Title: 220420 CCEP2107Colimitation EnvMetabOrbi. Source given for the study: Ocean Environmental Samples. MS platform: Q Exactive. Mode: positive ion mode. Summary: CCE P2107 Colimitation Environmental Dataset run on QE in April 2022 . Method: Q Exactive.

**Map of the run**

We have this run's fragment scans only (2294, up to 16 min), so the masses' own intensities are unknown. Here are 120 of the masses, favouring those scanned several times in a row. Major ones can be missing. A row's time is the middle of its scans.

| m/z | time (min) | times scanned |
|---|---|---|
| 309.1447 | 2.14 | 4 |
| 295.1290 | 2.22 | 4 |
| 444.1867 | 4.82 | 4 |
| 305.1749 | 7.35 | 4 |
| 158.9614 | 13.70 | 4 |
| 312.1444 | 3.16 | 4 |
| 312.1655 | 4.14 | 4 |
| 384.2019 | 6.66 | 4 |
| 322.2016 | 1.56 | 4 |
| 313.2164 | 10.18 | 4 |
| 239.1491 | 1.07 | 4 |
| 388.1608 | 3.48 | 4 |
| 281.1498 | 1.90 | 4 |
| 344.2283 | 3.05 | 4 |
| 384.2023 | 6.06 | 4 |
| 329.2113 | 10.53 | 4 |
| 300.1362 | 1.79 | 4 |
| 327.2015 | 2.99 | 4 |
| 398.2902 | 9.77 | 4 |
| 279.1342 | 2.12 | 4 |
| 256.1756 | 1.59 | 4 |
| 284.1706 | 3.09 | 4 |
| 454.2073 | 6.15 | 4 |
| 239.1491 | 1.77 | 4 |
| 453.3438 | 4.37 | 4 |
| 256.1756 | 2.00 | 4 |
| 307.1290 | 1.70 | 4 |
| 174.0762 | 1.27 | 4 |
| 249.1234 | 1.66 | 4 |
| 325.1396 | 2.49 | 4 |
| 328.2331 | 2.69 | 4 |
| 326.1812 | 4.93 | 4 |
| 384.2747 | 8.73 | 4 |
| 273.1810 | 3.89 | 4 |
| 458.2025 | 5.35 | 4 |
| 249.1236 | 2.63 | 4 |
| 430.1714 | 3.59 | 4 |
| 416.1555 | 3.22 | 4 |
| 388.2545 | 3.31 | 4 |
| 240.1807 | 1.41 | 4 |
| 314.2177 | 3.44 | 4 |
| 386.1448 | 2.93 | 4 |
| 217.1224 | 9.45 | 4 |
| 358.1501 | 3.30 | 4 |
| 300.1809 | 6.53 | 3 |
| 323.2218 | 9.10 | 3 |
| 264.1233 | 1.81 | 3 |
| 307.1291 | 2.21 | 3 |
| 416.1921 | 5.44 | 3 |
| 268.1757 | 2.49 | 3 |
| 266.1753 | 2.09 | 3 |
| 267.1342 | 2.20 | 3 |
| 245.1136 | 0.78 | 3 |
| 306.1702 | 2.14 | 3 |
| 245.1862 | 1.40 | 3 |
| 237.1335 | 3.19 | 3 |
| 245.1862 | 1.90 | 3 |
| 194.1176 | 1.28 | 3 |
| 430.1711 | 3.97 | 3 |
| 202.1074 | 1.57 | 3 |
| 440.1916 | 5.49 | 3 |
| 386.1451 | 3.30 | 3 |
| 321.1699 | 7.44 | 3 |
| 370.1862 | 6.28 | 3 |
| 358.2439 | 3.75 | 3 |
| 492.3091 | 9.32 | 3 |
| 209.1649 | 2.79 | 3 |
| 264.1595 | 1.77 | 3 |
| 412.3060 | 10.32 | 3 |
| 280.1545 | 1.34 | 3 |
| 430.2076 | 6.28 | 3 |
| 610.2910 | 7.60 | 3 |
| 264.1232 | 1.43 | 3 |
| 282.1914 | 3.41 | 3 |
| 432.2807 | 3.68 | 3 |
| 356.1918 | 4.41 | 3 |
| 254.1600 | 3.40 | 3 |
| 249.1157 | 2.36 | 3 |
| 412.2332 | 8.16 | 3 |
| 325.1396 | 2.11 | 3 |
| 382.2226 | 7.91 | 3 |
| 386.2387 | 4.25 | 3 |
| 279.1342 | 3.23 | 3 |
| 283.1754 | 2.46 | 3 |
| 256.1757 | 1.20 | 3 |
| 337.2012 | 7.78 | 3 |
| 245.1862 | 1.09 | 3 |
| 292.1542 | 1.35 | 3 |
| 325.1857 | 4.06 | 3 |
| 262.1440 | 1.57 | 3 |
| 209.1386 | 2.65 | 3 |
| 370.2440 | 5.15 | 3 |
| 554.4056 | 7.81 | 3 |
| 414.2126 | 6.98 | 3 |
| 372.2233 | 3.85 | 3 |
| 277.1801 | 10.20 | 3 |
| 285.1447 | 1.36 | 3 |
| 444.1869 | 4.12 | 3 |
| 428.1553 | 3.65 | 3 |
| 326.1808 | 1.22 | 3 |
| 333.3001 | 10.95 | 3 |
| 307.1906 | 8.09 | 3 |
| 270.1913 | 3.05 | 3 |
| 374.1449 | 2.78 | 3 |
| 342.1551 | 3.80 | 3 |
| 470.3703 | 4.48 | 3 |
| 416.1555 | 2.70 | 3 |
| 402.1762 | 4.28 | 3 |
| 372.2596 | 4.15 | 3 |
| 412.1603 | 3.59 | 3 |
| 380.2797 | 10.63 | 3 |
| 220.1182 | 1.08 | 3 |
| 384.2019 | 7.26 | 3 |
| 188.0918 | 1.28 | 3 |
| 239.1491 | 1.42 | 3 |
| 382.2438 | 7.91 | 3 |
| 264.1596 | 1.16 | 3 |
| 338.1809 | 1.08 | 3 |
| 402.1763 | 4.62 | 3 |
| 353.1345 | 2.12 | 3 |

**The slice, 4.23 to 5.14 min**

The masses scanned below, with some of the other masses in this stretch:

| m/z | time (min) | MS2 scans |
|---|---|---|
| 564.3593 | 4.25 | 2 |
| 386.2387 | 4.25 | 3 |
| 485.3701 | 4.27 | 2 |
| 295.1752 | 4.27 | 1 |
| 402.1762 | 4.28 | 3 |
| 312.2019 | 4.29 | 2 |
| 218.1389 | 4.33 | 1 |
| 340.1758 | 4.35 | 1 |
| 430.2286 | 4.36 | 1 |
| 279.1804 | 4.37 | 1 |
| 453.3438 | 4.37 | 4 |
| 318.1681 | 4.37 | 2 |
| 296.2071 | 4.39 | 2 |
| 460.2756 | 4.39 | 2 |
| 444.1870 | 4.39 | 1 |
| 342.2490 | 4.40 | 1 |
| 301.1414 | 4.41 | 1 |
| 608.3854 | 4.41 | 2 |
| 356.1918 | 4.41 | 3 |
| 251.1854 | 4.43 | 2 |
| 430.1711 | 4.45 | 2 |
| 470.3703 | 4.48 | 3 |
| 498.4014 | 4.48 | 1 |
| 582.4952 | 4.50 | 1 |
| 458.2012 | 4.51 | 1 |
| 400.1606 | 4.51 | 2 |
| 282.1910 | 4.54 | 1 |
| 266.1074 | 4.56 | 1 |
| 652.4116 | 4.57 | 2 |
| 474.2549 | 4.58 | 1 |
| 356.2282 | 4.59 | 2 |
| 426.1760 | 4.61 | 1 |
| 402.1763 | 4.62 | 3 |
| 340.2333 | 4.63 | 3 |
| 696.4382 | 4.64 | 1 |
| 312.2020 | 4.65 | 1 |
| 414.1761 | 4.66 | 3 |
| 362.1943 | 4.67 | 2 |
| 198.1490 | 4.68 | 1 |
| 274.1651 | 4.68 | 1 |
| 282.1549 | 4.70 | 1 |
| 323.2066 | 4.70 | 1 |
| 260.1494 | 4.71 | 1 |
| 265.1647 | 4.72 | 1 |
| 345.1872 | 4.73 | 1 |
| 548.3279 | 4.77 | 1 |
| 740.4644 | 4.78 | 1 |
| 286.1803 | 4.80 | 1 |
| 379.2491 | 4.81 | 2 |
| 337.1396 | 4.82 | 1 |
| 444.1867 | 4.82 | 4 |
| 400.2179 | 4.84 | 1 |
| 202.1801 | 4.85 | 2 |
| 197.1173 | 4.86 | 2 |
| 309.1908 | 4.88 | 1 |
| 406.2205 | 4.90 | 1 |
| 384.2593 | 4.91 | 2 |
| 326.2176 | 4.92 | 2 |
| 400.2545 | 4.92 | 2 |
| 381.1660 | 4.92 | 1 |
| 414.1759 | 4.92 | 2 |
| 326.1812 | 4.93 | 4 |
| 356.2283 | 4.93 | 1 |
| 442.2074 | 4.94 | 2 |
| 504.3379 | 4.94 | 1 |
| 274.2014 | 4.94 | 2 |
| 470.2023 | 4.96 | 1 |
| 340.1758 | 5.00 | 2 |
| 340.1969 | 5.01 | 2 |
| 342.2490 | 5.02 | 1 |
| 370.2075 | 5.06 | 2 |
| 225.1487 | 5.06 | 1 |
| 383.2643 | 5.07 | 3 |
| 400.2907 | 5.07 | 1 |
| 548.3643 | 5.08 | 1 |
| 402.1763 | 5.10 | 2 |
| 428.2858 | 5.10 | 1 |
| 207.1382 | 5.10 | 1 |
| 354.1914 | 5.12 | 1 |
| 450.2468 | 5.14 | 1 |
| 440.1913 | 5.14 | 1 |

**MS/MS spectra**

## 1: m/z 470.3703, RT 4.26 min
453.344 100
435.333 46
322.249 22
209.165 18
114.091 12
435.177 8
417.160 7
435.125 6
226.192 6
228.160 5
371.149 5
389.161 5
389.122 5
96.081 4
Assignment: [M+NH4]+ of C24H44N4O4; a weak lead is O=C1CCCCCNC(=O)CCCCCNC(=O)CCCCCNC(=O)CCCCCN1 or something close to it. Confidence 0.51.
Ranked candidates for C24H44N4O4 [M+NH4]+: O=C1CCCCCNC(=O)CCCCCNC(=O)CCCCCNC(=O)CCCCCN1: 0.27; something else: 0.73
Peaks: 96.081 C6H10N+; 114.091 C6H12NO+; 209.165 C12H21N2O+; 226.192 C12H24N3O+; 228.160 C12H22NO3+; 322.249 C18H32N3O2+; 435.333 C24H43N4O3+; 453.344 C24H45N4O4+

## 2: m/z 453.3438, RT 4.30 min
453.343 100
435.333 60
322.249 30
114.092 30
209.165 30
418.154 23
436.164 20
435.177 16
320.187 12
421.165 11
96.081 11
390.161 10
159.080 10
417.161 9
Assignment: Losses from the precursor: H2O to 435.333. Ranked ion formulas (unconfirmed): C24H45N4O4+, score 0.81. Top candidate: [M+H]+ of C24H44N4O4. Assuming C24H45N4O4+: peaks explained: 435.333 C24H43N4O3+, 322.249 C18H32N3O2+, 209.165 C12H21N2O+, 159.080 C11H11O+, 114.092 C6H12NO+, 96.081 C6H10N+. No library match.

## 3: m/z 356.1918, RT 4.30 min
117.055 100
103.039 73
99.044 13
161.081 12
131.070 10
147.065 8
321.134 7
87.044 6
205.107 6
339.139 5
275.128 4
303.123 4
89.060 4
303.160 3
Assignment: Ion C14H30NO9+, likely [M+NH4]+ of C14H26O9; structure open. Confidence 0.96. Class: Carboxylic acids and derivatives.
Ranked candidates for C14H26O9 [M+NH4]+: COC(=O)COCCOCCOCCOCCOCC(=O)OC: 0.12; O=C(O)CCOCCOCCOCCOCCOCCC(=O)O: 0.03; something else: 0.85
Peaks: 87.044 C4H7O2+; 99.044 C5H7O2+; 103.039 C4H7O3+; 117.055 C5H9O3+; 131.070 C6H11O3+; 147.065 C6H11O4+; 161.081 C7H13O4+; 205.107 C9H17O5+

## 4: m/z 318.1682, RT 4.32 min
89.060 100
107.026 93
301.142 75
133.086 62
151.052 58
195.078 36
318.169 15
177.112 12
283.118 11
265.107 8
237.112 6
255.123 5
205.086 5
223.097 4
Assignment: Tentatively OCCOCCOCCOCCOCCOCCCl (C12H25ClO6, [M+NH4]+). Confidence 0.56.
Ranked candidates for C12H25ClO6 [M+NH4]+: OCCOCCOCCOCCOCCOCCCl: 0.56; something else: 0.44
Peaks: 89.060 C4H9O2+; 107.026 C4H8ClO+; 133.086 C6H13O3+; 151.052 C6H12ClO2+; 301.142 C12H26ClO6+; 318.169 C12H29ClNO6+ (precursor)

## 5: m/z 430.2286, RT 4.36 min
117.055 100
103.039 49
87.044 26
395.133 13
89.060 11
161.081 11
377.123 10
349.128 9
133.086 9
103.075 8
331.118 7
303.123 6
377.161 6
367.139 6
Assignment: Ion C17H36NO11+, likely [M+NH4]+ of C17H32O11; structure open. Confidence 0.99. Class: Carboxylic acids and derivatives.
Ranked candidates for C17H32O11 [M+NH4]+: COC(=O)COCCOCCOCCOCCOCCOCCOCC(=O)O: 0.44; something else: 0.56
Peaks: 87.044 C4H7O2+; 89.060 C4H9O2+; 103.039 C4H7O3+; 103.075 C5H11O2+; 117.055 C5H9O3+; 133.086 C6H13O3+; 161.081 C7H13O4+

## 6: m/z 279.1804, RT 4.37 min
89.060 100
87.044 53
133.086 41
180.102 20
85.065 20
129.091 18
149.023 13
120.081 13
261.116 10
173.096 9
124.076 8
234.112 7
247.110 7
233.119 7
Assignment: Ranked ion formulas (unconfirmed): C13H27O6+, score 0.53. Top candidate: [M+H]+ of C13H26O6. Assuming C13H27O6+: peaks explained: 133.086 C6H13O3+, 129.091 C7H13O2+, 89.060 C4H9O2+, 87.044 C4H7O2+, 85.065 C5H9O+. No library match.

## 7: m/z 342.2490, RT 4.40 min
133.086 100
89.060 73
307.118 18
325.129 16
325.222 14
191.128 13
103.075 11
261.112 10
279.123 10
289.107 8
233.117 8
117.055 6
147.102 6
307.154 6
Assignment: Ion C15H36NO7+, likely [M+NH4]+ of C15H32O7; structure open. Confidence 0.98. Class: Organooxygen compounds.
Peaks: 89.060 C4H9O2+; 103.075 C5H11O2+; 117.055 C5H9O3+; 133.086 C6H13O3+; 147.102 C7H15O3+; 325.222 C15H33O7+

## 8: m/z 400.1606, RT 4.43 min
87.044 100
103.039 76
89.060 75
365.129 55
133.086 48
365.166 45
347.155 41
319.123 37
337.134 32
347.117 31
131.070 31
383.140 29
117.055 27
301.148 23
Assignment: Composition C18H26NO9+; not identified further. This scan alone may not settle the call.

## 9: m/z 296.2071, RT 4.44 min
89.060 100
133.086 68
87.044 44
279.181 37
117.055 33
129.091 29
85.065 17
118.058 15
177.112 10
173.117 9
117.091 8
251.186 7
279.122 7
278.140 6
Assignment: Ion C13H30NO6+, likely [M+NH4]+ of C13H26O6; structure open. Confidence 0.97.
Ranked candidates for C13H26O6 [M+NH4]+: C=CCOCCOCCOCCOCCOCCO: 0.49; something else: 0.51
Peaks: 85.065 C5H9O+; 87.044 C4H7O2+; 89.060 C4H9O2+; 117.055 C5H9O3+; 117.091 C6H13O2+; 129.091 C7H13O2+; 133.086 C6H13O3+; 177.112 C8H17O4+; 251.186 C12H27O5+; 279.181 C13H27O6+

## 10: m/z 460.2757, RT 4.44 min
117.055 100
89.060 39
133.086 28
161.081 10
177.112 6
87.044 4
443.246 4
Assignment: [M+NH4]+ of C19H38O11, probably COC(=O)COCCOCCOCCOCCOCCOCCOCCOCCO. Confidence 0.74. Class: Carboxylic acids and derivatives.
Ranked candidates for C19H38O11 [M+NH4]+: COC(=O)COCCOCCOCCOCCOCCOCCOCCOCCO: 0.74; O=C(O)CCOCCOCCOCCOCCOCCOCCOCCOCCO: 0.05; something else: 0.21
Peaks: 87.044 C4H7O2+; 89.060 C4H9O2+ (piece *CCOCCO); 117.055 C5H9O3+; 133.086 C6H13O3+ (piece *CCOCCOCCO); 161.081 C7H13O4+; 177.112 C8H17O4+ (piece *CCOCCOCCOCCO)

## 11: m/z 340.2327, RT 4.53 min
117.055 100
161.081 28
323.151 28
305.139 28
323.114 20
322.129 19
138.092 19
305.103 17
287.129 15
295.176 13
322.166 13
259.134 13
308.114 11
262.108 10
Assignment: Composition C15H34NO7+; not identified further. This scan alone may not settle the call.

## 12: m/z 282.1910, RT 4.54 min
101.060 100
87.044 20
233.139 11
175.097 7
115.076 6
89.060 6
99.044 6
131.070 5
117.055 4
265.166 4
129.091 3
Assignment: Ion C12H28NO6+, likely [M+NH4]+ of C12H24O6; structure open. Confidence 0.99.
Peaks: 87.044 C4H7O2+; 89.060 C4H9O2+; 99.044 C5H7O2+; 101.060 C5H9O2+; 115.076 C6H11O2+; 117.055 C5H9O3+; 131.070 C6H11O3+; 233.139 C11H21O5+; 265.166 C12H25O6+

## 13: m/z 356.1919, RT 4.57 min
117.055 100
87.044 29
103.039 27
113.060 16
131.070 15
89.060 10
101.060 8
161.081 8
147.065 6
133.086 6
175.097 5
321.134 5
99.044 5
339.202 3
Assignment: Ion C14H30NO9+, likely [M+NH4]+ of C14H26O9; structure open. Confidence 0.90.
Ranked candidates for C14H26O9 [M+NH4]+: COC(=O)COCCOCCOCCOCCOCC(=O)OC: 0.12; O=C(O)CCOCCOCCOCCOCCOCCC(=O)O: 0.08; something else: 0.80
Peaks: 87.044 C4H7O2+; 89.060 C4H9O2+; 99.044 C5H7O2+; 101.060 C5H9O2+; 103.039 C4H7O3+; 113.060 C6H9O2+; 117.055 C5H9O3+; 131.070 C6H11O3+; 133.086 C6H13O3+; 147.065 C6H11O4+; 161.081 C7H13O4+; 175.097 C8H15O4+

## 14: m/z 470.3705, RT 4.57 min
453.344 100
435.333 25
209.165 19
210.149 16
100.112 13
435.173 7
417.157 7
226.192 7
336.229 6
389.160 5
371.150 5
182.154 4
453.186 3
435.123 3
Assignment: Tentatively O=C1CCCCC(=O)NCCCCCCNC(=O)CCCCC(=O)NCCCCCCN1 (C24H44N4O4, [M+NH4]+). Confidence 0.64. Class: Lactams.
Ranked candidates for C24H44N4O4 [M+NH4]+: O=C1CCCCC(=O)NCCCCCCNC(=O)CCCCC(=O)NCCCCCCN1: 0.64; something else: 0.36
Peaks: 100.112 C6H14N+; 182.154 C11H20NO+; 209.165 C12H21N2O+; 210.149 C12H20NO2+; 226.192 C12H24N3O+; 435.333 C24H43N4O3+; 453.344 C24H45N4O4+

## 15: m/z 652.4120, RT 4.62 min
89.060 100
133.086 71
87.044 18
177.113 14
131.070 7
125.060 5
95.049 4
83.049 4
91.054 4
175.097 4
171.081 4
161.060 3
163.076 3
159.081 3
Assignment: [M+NH4]+ of C28H58O15, probably HO-PEG14-OH, OCCOCCOCCOCCOCCOCCOCCOCCOCCOCCOCCOCCOCCOCCO. Confidence 0.81. Class: Organooxygen compounds.
Ranked candidates for C28H58O15 [M+NH4]+: HO-PEG14-OH, OCCOCCOCCOCCOCCOCCOCCOCCOCCOCCOCCOCCOCCOCCO: 0.81; something else: 0.19
Peaks: 87.044 C4H7O2+; 89.060 C4H9O2+ (piece *CCOCCO); 125.060 C7H9O2+; 131.070 C6H11O3+; 133.086 C6H13O3+ (piece *CCOCCOCCO); 177.113 C8H17O4+ (piece *CCOCCOCCOCCO)

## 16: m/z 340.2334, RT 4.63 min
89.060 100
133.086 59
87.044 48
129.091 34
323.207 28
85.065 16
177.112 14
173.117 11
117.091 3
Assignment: Tentatively C=CCOCCOCCOCCOCCOCCOCCO (C15H30O7, [M+NH4]+). Confidence 0.55. Class: Organooxygen compounds.
Ranked candidates for C15H30O7 [M+NH4]+: C=CCOCCOCCOCCOCCOCCOCCO: 0.55; C=C(C)OCCOCCOCCOCCOCCOCCO: 0.04; something else: 0.41
Peaks: 85.065 C5H9O+; 87.044 C4H7O2+; 89.060 C4H9O2+; 129.091 C7H13O2+; 133.086 C6H13O3+; 173.117 C9H17O3+; 177.112 C8H17O4+; 323.207 C15H31O7+

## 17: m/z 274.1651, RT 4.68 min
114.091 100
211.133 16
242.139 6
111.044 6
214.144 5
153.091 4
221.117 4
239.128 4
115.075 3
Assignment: Composition C13H24NO5+; not identified further. Confidence 1.00.
Peaks: 111.044 C6H7O2+; 114.091 C6H12NO+; 153.091 C9H13O2+; 211.133 C12H19O3+; 214.144 C11H20NO3+; 242.139 C12H20NO4+

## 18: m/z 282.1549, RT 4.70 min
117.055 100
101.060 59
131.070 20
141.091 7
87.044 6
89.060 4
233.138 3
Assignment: Composition C11H24NO7+; not identified further. Confidence 0.99.
Peaks: 87.044 C4H7O2+; 101.060 C5H9O2+; 117.055 C5H9O3+; 131.070 C6H11O3+; 141.091 C8H13O2+

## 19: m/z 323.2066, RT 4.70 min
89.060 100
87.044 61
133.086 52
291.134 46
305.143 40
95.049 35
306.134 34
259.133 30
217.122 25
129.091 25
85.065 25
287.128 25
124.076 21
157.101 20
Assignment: Appears at about the same time as scan 16, and the two masses fit one molecule, C15H30O7, as [M+NH4]+ there and [M+H]+ here. So this ion is probably C15H31O7+.
Ranked candidates for C15H30O7 [M+H]+: C=CCOCCOCCOCCOCCOCCOCCO: 0.16; something else: 0.84
Peaks: 85.065 C5H9O+; 87.044 C4H7O2+; 89.060 C4H9O2+; 95.049 C6H7O+; 129.091 C7H13O2+; 133.086 C6H13O3+; 157.101 C12H13+

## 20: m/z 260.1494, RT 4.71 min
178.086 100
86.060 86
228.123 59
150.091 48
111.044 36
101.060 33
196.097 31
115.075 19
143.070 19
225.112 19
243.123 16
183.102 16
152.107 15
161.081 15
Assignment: Composition C12H22NO5+; not identified further. Confidence 1.00.
Peaks: 86.060 C4H8NO+; 101.060 C5H9O2+; 111.044 C6H7O2+; 115.075 C6H11O2+; 143.070 C7H11O3+; 150.091 C9H12NO+; 152.107 C9H14NO+; 161.081 C7H13O4+; 178.086 C10H12NO2+; 183.102 C10H15O3+; 196.097 C10H14NO3+; 225.112 C12H17O4+; 228.123 C11H18NO4+; 243.123 C12H19O5+

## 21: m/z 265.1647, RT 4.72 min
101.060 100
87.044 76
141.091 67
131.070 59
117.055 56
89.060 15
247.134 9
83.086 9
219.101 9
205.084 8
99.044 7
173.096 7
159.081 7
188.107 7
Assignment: Ion C12H25O6+, likely [M+H]+ of C12H24O6; structure open. Confidence 0.94.
Ranked candidates for C12H24O6 [M+H]+: 18-Crown-6, C1COCCOCCOCCOCCOCCO1: 0.10; something else: 0.90
Peaks: 83.086 C6H11+; 87.044 C4H7O2+; 89.060 C4H9O2+; 99.044 C5H7O2+; 101.060 C5H9O2+; 117.055 C5H9O3+; 131.070 C6H11O3+; 141.091 C8H13O2+

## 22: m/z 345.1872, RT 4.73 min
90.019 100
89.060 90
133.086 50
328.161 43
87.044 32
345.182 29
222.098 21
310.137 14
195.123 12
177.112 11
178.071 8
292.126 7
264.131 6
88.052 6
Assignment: Ion C12H29N2O9+, likely [M+NH4]+ of C12H25NO9; structure open. Confidence 0.93.
Ranked candidates for C12H25NO9 [M+NH4]+: O=[N+]([O-])OCCOCCOCCOCCOCCOCCO (in silico): 0.12; something else: 0.88
Peaks: 87.044 C4H7O2+; 89.060 C4H9O2+; 90.019 C2H4NO3+; 133.086 C6H13O3+; 177.112 C8H17O4+; 178.071 C6H12NO5+; 195.123 C8H19O5+; 328.161 C12H26NO9+

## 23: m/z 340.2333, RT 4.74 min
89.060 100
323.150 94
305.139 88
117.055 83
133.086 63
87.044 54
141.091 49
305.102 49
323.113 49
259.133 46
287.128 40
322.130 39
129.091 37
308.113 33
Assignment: Composition C15H34NO7+; not identified further. This scan alone may not settle the call. Much of the strong signal is not assigned to this ion.

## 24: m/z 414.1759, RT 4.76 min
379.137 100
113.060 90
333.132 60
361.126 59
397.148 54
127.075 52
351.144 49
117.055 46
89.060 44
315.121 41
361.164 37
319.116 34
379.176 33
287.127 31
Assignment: Ion C19H28NO9+, likely [M+NH4]+ of C19H24O9; structure open.

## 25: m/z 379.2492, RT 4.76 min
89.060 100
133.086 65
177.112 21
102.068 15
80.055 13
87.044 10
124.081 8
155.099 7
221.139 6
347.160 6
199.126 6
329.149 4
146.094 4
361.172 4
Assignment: Best ion formula, uncertain: C22H35O5+. Confidence 0.74.
Peaks: 87.044 C4H7O2+

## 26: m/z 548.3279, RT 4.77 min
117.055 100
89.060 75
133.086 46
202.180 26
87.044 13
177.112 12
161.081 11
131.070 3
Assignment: Composition C23H50NO13+; not identified further. Confidence 1.00. Class: Carboxylic acids and derivatives.
Peaks: 87.044 C4H7O2+; 89.060 C4H9O2+; 117.055 C5H9O3+; 133.086 C6H13O3+; 161.081 C7H13O4+; 177.112 C8H17O4+; 202.180 C11H24NO2+

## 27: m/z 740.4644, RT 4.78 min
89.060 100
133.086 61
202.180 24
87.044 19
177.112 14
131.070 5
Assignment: Composition C32H70NO17+; not identified further. Confidence 0.91. Class: Organooxygen compounds.
Peaks: 87.044 C4H7O2+; 89.060 C4H9O2+; 131.070 C6H11O3+; 133.086 C6H13O3+; 177.112 C8H17O4+; 202.180 C11H24NO2+

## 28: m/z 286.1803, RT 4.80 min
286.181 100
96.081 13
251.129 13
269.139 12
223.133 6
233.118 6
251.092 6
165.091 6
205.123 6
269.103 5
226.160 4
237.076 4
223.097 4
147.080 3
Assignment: Best ion formula, uncertain: C18H24NO2+.

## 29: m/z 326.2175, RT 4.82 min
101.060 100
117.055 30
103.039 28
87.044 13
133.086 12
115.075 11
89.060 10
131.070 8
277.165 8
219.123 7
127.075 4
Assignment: Ion C14H32NO7+, likely [M+NH4]+ of C14H28O7; structure open. Confidence 0.97.
Peaks: 87.044 C4H7O2+; 89.060 C4H9O2+; 101.060 C5H9O2+; 103.039 C4H7O3+; 115.075 C6H11O2+; 117.055 C5H9O3+; 131.070 C6H11O3+; 133.086 C6H13O3+; 277.165 C13H25O6+

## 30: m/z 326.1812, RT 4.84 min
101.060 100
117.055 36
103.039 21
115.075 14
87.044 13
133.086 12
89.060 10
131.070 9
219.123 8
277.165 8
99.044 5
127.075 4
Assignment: Ion C13H28NO8+, likely [M+NH4]+ of C13H24O8; structure open. Confidence 0.92. Class: Carboxylic acids and derivatives. This scan alone may not settle the call.
Ranked candidates for C13H24O8 [M+NH4]+: COC(=O)CCOCCOCCOCCOCC(=O)OC: 0.16; COC(=O)COCCOCCOCCOCCOCC=O: 0.14; COC(=O)CCOCCOCCOCCOCCC(=O)O: 0.04; something else: 0.66
Peaks: 87.044 C4H7O2+; 89.060 C4H9O2+; 99.044 C5H7O2+; 101.060 C5H9O2+; 103.039 C4H7O3+; 115.075 C6H11O2+; 117.055 C5H9O3+; 127.075 C7H11O2+; 131.070 C6H11O3+; 133.086 C6H13O3+; 219.123 C10H19O5+

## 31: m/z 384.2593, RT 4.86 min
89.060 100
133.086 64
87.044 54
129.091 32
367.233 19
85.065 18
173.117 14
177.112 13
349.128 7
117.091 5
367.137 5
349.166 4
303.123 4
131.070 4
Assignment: Tentatively C=CCOCCOCCOCCOCCOCCOCCOCCO (C17H34O8, [M+NH4]+). Confidence 0.62. Class: Organooxygen compounds.
Ranked candidates for C17H34O8 [M+NH4]+: C=CCOCCOCCOCCOCCOCCOCCOCCO: 0.62; C=C(C)OCCOCCOCCOCCOCCOCCOCCO: 0.07; something else: 0.31
Peaks: 85.065 C5H9O+; 87.044 C4H7O2+; 89.060 C4H9O2+; 117.091 C6H13O2+; 129.091 C7H13O2+; 133.086 C6H13O3+; 173.117 C9H17O3+; 177.112 C8H17O4+; 367.233 C17H35O8+

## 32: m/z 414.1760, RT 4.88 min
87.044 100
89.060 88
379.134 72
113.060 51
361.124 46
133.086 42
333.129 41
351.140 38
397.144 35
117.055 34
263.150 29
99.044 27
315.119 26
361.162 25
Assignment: Composition C19H28NO9+; not identified further. This scan alone may not settle the call.

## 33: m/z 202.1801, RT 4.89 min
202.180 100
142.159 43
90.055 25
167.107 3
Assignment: Ion C11H24NO2+, likely [M+H]+ of C11H23NO2; structure open. Confidence 0.97. Class: Carboxylic acids and derivatives.
Peaks: 90.055 C3H8NO2+; 142.159 C9H20N+; 202.180 C11H24NO2+ (precursor)

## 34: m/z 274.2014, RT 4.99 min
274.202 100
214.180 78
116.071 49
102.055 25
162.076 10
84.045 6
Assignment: Ion C14H28NO4+, likely [M+H]+ of C14H27NO4; structure open. Confidence 0.99. Class: Carboxylic acids and derivatives.
Ranked candidates for C14H27NO4 [M+H]+: 3-[2-carboxyethyl(octyl)amino]propanoic acid, CCCCCCCCN(CCC(=O)O)CCC(=O)O: 0.36; 3-[2-carboxyethyl(2-ethylhexyl)amino]propanoic acid, CCCCC(CC)CN(CCC(=O)O)CCC(=O)O: 0.18; something else: 0.46
Peaks: 84.045 C4H6NO+; 102.055 C4H8NO2+; 116.071 C5H10NO2+; 162.076 C6H12NO4+; 214.180 C12H24NO2+; 274.202 C14H28NO4+ (precursor)

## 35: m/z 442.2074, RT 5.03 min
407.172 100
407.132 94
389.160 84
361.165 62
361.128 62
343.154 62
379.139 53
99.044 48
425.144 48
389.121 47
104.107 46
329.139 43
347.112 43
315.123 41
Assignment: Low-mass fragments fit 104.107 C5H14NO+, 99.044 C5H7O2+. Possible markers: 104.107 (choline). No formula scored well. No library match.

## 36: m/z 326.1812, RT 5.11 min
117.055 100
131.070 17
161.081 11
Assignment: Composition C13H28NO8+; not identified further. Confidence 0.99. Class: Carboxylic acids and derivatives.
Peaks: 117.055 C5H9O3+; 131.070 C6H11O3+; 161.081 C7H13O4+

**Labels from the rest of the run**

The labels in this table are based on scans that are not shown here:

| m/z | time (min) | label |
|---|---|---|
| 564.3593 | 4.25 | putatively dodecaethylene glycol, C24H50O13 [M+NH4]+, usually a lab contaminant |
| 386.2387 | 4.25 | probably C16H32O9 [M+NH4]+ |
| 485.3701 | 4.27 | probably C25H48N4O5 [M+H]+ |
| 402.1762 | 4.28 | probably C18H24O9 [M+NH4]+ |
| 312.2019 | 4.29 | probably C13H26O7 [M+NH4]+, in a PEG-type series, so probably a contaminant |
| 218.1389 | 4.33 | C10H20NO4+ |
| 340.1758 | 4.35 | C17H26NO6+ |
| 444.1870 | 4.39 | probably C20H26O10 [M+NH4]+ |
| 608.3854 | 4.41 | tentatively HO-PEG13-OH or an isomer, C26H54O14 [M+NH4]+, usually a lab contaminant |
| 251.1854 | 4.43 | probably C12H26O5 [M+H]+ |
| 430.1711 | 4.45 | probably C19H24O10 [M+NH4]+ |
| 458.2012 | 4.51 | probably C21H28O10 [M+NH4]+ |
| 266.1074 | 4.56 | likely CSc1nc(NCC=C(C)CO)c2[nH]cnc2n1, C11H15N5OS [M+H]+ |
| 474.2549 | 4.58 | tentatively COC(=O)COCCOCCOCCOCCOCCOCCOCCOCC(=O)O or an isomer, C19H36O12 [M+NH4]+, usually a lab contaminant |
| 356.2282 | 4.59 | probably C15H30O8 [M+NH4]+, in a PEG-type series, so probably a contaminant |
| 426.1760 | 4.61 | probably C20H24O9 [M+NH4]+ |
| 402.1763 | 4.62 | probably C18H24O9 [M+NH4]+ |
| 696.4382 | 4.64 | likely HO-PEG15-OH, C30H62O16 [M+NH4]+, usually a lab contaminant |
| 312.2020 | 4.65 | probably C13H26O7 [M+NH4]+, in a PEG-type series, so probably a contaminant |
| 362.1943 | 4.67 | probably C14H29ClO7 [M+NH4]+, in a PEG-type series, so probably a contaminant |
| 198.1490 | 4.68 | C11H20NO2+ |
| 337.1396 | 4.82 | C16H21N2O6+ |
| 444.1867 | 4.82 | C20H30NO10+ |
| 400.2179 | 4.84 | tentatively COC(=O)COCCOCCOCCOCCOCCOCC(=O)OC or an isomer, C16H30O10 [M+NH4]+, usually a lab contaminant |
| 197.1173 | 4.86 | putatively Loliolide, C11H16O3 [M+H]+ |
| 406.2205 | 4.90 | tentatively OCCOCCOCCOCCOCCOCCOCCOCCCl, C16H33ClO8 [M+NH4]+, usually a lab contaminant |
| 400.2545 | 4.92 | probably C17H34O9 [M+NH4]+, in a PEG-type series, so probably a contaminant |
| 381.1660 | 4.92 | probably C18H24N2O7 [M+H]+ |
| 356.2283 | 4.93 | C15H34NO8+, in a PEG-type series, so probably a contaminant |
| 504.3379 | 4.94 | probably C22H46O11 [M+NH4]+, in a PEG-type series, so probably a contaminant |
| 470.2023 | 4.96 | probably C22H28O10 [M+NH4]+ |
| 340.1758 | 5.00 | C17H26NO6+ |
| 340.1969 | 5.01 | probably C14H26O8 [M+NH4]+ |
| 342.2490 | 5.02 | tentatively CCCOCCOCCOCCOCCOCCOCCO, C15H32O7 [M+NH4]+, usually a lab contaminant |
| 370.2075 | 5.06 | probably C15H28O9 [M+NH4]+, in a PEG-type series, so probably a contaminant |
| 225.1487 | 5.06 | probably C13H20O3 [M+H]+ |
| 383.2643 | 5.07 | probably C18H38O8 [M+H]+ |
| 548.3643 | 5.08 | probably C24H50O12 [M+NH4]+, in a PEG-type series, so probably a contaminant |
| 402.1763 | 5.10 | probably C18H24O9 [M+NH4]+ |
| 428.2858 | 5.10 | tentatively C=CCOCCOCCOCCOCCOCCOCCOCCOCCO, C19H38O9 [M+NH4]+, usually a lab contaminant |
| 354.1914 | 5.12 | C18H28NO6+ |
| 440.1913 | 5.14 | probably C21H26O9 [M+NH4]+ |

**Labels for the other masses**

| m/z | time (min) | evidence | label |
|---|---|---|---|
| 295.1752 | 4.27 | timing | probably [M+H]+ of the molecule that gives 312.2019 (C13H26O7), in a PEG-type series, so probably a contaminant |
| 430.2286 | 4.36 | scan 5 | probably C17H32O11 [M+NH4]+ |
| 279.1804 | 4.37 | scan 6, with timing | probably [M+H]+ of the molecule that gives 296.2071 (C13H26O6), in a PEG-type series, so probably a contaminant |
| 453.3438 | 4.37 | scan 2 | unassigned |
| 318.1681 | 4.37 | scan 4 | tentatively OCCOCCOCCOCCOCCOCCCl, C12H25ClO6 [M+NH4]+, usually a lab contaminant |
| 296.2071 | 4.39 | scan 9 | probably C13H26O6 [M+NH4]+, in a PEG-type series, so probably a contaminant |
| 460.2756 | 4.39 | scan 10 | likely COC(=O)COCCOCCOCCOCCOCCOCCOCCOCCO, C19H38O11 [M+NH4]+, usually a lab contaminant |
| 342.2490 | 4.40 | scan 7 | probably C15H32O7 [M+NH4]+ |
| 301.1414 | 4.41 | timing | probably [M+H]+ of the molecule that gives 318.1681 (tentatively OCCOCCOCCOCCOCCOCCCl), usually a lab contaminant |
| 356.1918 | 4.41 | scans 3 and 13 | probably C14H26O9 [M+NH4]+ |
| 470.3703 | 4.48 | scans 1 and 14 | tentatively O=C1CCCCCNC(=O)CCCCCNC(=O)CCCCCNC(=O)CCCCCN1 or an isomer, C24H44N4O4 [M+NH4]+, usually a lab contaminant |
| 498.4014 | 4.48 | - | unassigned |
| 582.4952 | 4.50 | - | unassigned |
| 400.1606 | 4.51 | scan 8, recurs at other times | probably C18H26NO9+ (perhaps background, or a peak's tail) |
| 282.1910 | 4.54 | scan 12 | probably C12H24O6 [M+NH4]+, in a PEG-type series, so probably a contaminant |
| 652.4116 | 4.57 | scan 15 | likely HO-PEG14-OH, C28H58O15 [M+NH4]+, usually a lab contaminant |
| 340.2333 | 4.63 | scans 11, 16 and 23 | tentatively C=CCOCCOCCOCCOCCOCCOCCO, C15H30O7 [M+NH4]+, usually a lab contaminant |
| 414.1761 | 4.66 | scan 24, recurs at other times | probably C19H24O9 [M+NH4]+ (perhaps background, or a peak's tail) |
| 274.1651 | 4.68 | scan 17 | C13H24NO5+ |
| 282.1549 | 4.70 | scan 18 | C11H24NO7+, in a PEG-type series, so probably a contaminant |
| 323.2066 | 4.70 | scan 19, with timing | probably [M+H]+ of the molecule that gives 340.2333 (tentatively C=CCOCCOCCOCCOCCOCCOCCO), usually a lab contaminant |
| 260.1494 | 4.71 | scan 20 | C12H22NO5+ |
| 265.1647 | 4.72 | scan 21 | probably C12H24O6 [M+H]+ |
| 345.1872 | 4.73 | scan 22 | probably C12H25NO9 [M+NH4]+ |
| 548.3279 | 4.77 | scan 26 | C23H50NO13+, in a PEG-type series, so probably a contaminant |
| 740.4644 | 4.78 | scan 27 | C32H70NO17+, in a PEG-type series, so probably a contaminant |
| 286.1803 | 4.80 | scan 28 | tentatively C18H24NO2+ |
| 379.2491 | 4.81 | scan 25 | tentatively C22H35O5+ |
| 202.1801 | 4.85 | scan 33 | probably C11H23NO2 [M+H]+ |
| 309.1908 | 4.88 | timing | probably [M+H]+ of the molecule that gives 326.2176 (C14H28O7), in a PEG-type series, so probably a contaminant |
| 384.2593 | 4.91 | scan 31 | tentatively C=CCOCCOCCOCCOCCOCCOCCOCCO, C17H34O8 [M+NH4]+, usually a lab contaminant |
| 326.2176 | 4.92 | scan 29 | probably C14H28O7 [M+NH4]+, in a PEG-type series, so probably a contaminant |
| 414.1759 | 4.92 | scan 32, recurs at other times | probably C19H28NO9+ (perhaps background, or a peak's tail) |
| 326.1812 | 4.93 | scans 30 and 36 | probably C13H24O8 [M+NH4]+, in a PEG-type series, so probably a contaminant |
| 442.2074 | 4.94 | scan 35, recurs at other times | unassigned (perhaps background, or a peak's tail) |
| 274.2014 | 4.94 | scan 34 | probably C14H27NO4 [M+H]+ |
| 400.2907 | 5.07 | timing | probably [M+NH4]+ of the molecule that gives 383.2643 (C18H38O8) |
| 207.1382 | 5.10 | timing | probably [M+H-H2O]+ of the molecule that gives 225.1487 (C13H20O3) |
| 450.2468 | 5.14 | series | probably an ethoxylated polymer, one of a series with steps of C2H4O |

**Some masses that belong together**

- At 4.29 min, 2 masses probably come from one molecule, C13H26O7, in a PEG-type series, so probably a contaminant: 312.2019 [M+NH4]+ and 295.1752 [M+H]+.
- At 4.37 min, 2 masses probably come from one molecule, tentatively OCCOCCOCCOCCOCCOCCCl (C12H25ClO6), usually a lab contaminant: 318.1681 [M+NH4]+ and 301.1414 [M+H]+.
- At 4.39 min, 2 masses probably come from one molecule, C13H26O6, in a PEG-type series, so probably a contaminant: 296.2071 [M+NH4]+ and 279.1804 [M+H]+.
- At 4.63 min, 2 masses probably come from one molecule, tentatively C=CCOCCOCCOCCOCCOCCOCCO (C15H30O7), usually a lab contaminant: 340.2333 [M+NH4]+ and 323.2066 [M+H]+.
- At 4.92 min, 2 masses probably come from one molecule, C14H28O7, in a PEG-type series, so probably a contaminant: 326.2176 [M+NH4]+ and 309.1908 [M+H]+.
- At 5.06 min, 2 masses probably come from one molecule, C13H20O3: 225.1487 [M+H]+ and 207.1382 [M+H-H2O]+.
- At 5.07 min, 2 masses probably come from one molecule, C18H38O8: 383.2643 [M+H]+ and 400.2907 [M+NH4]+.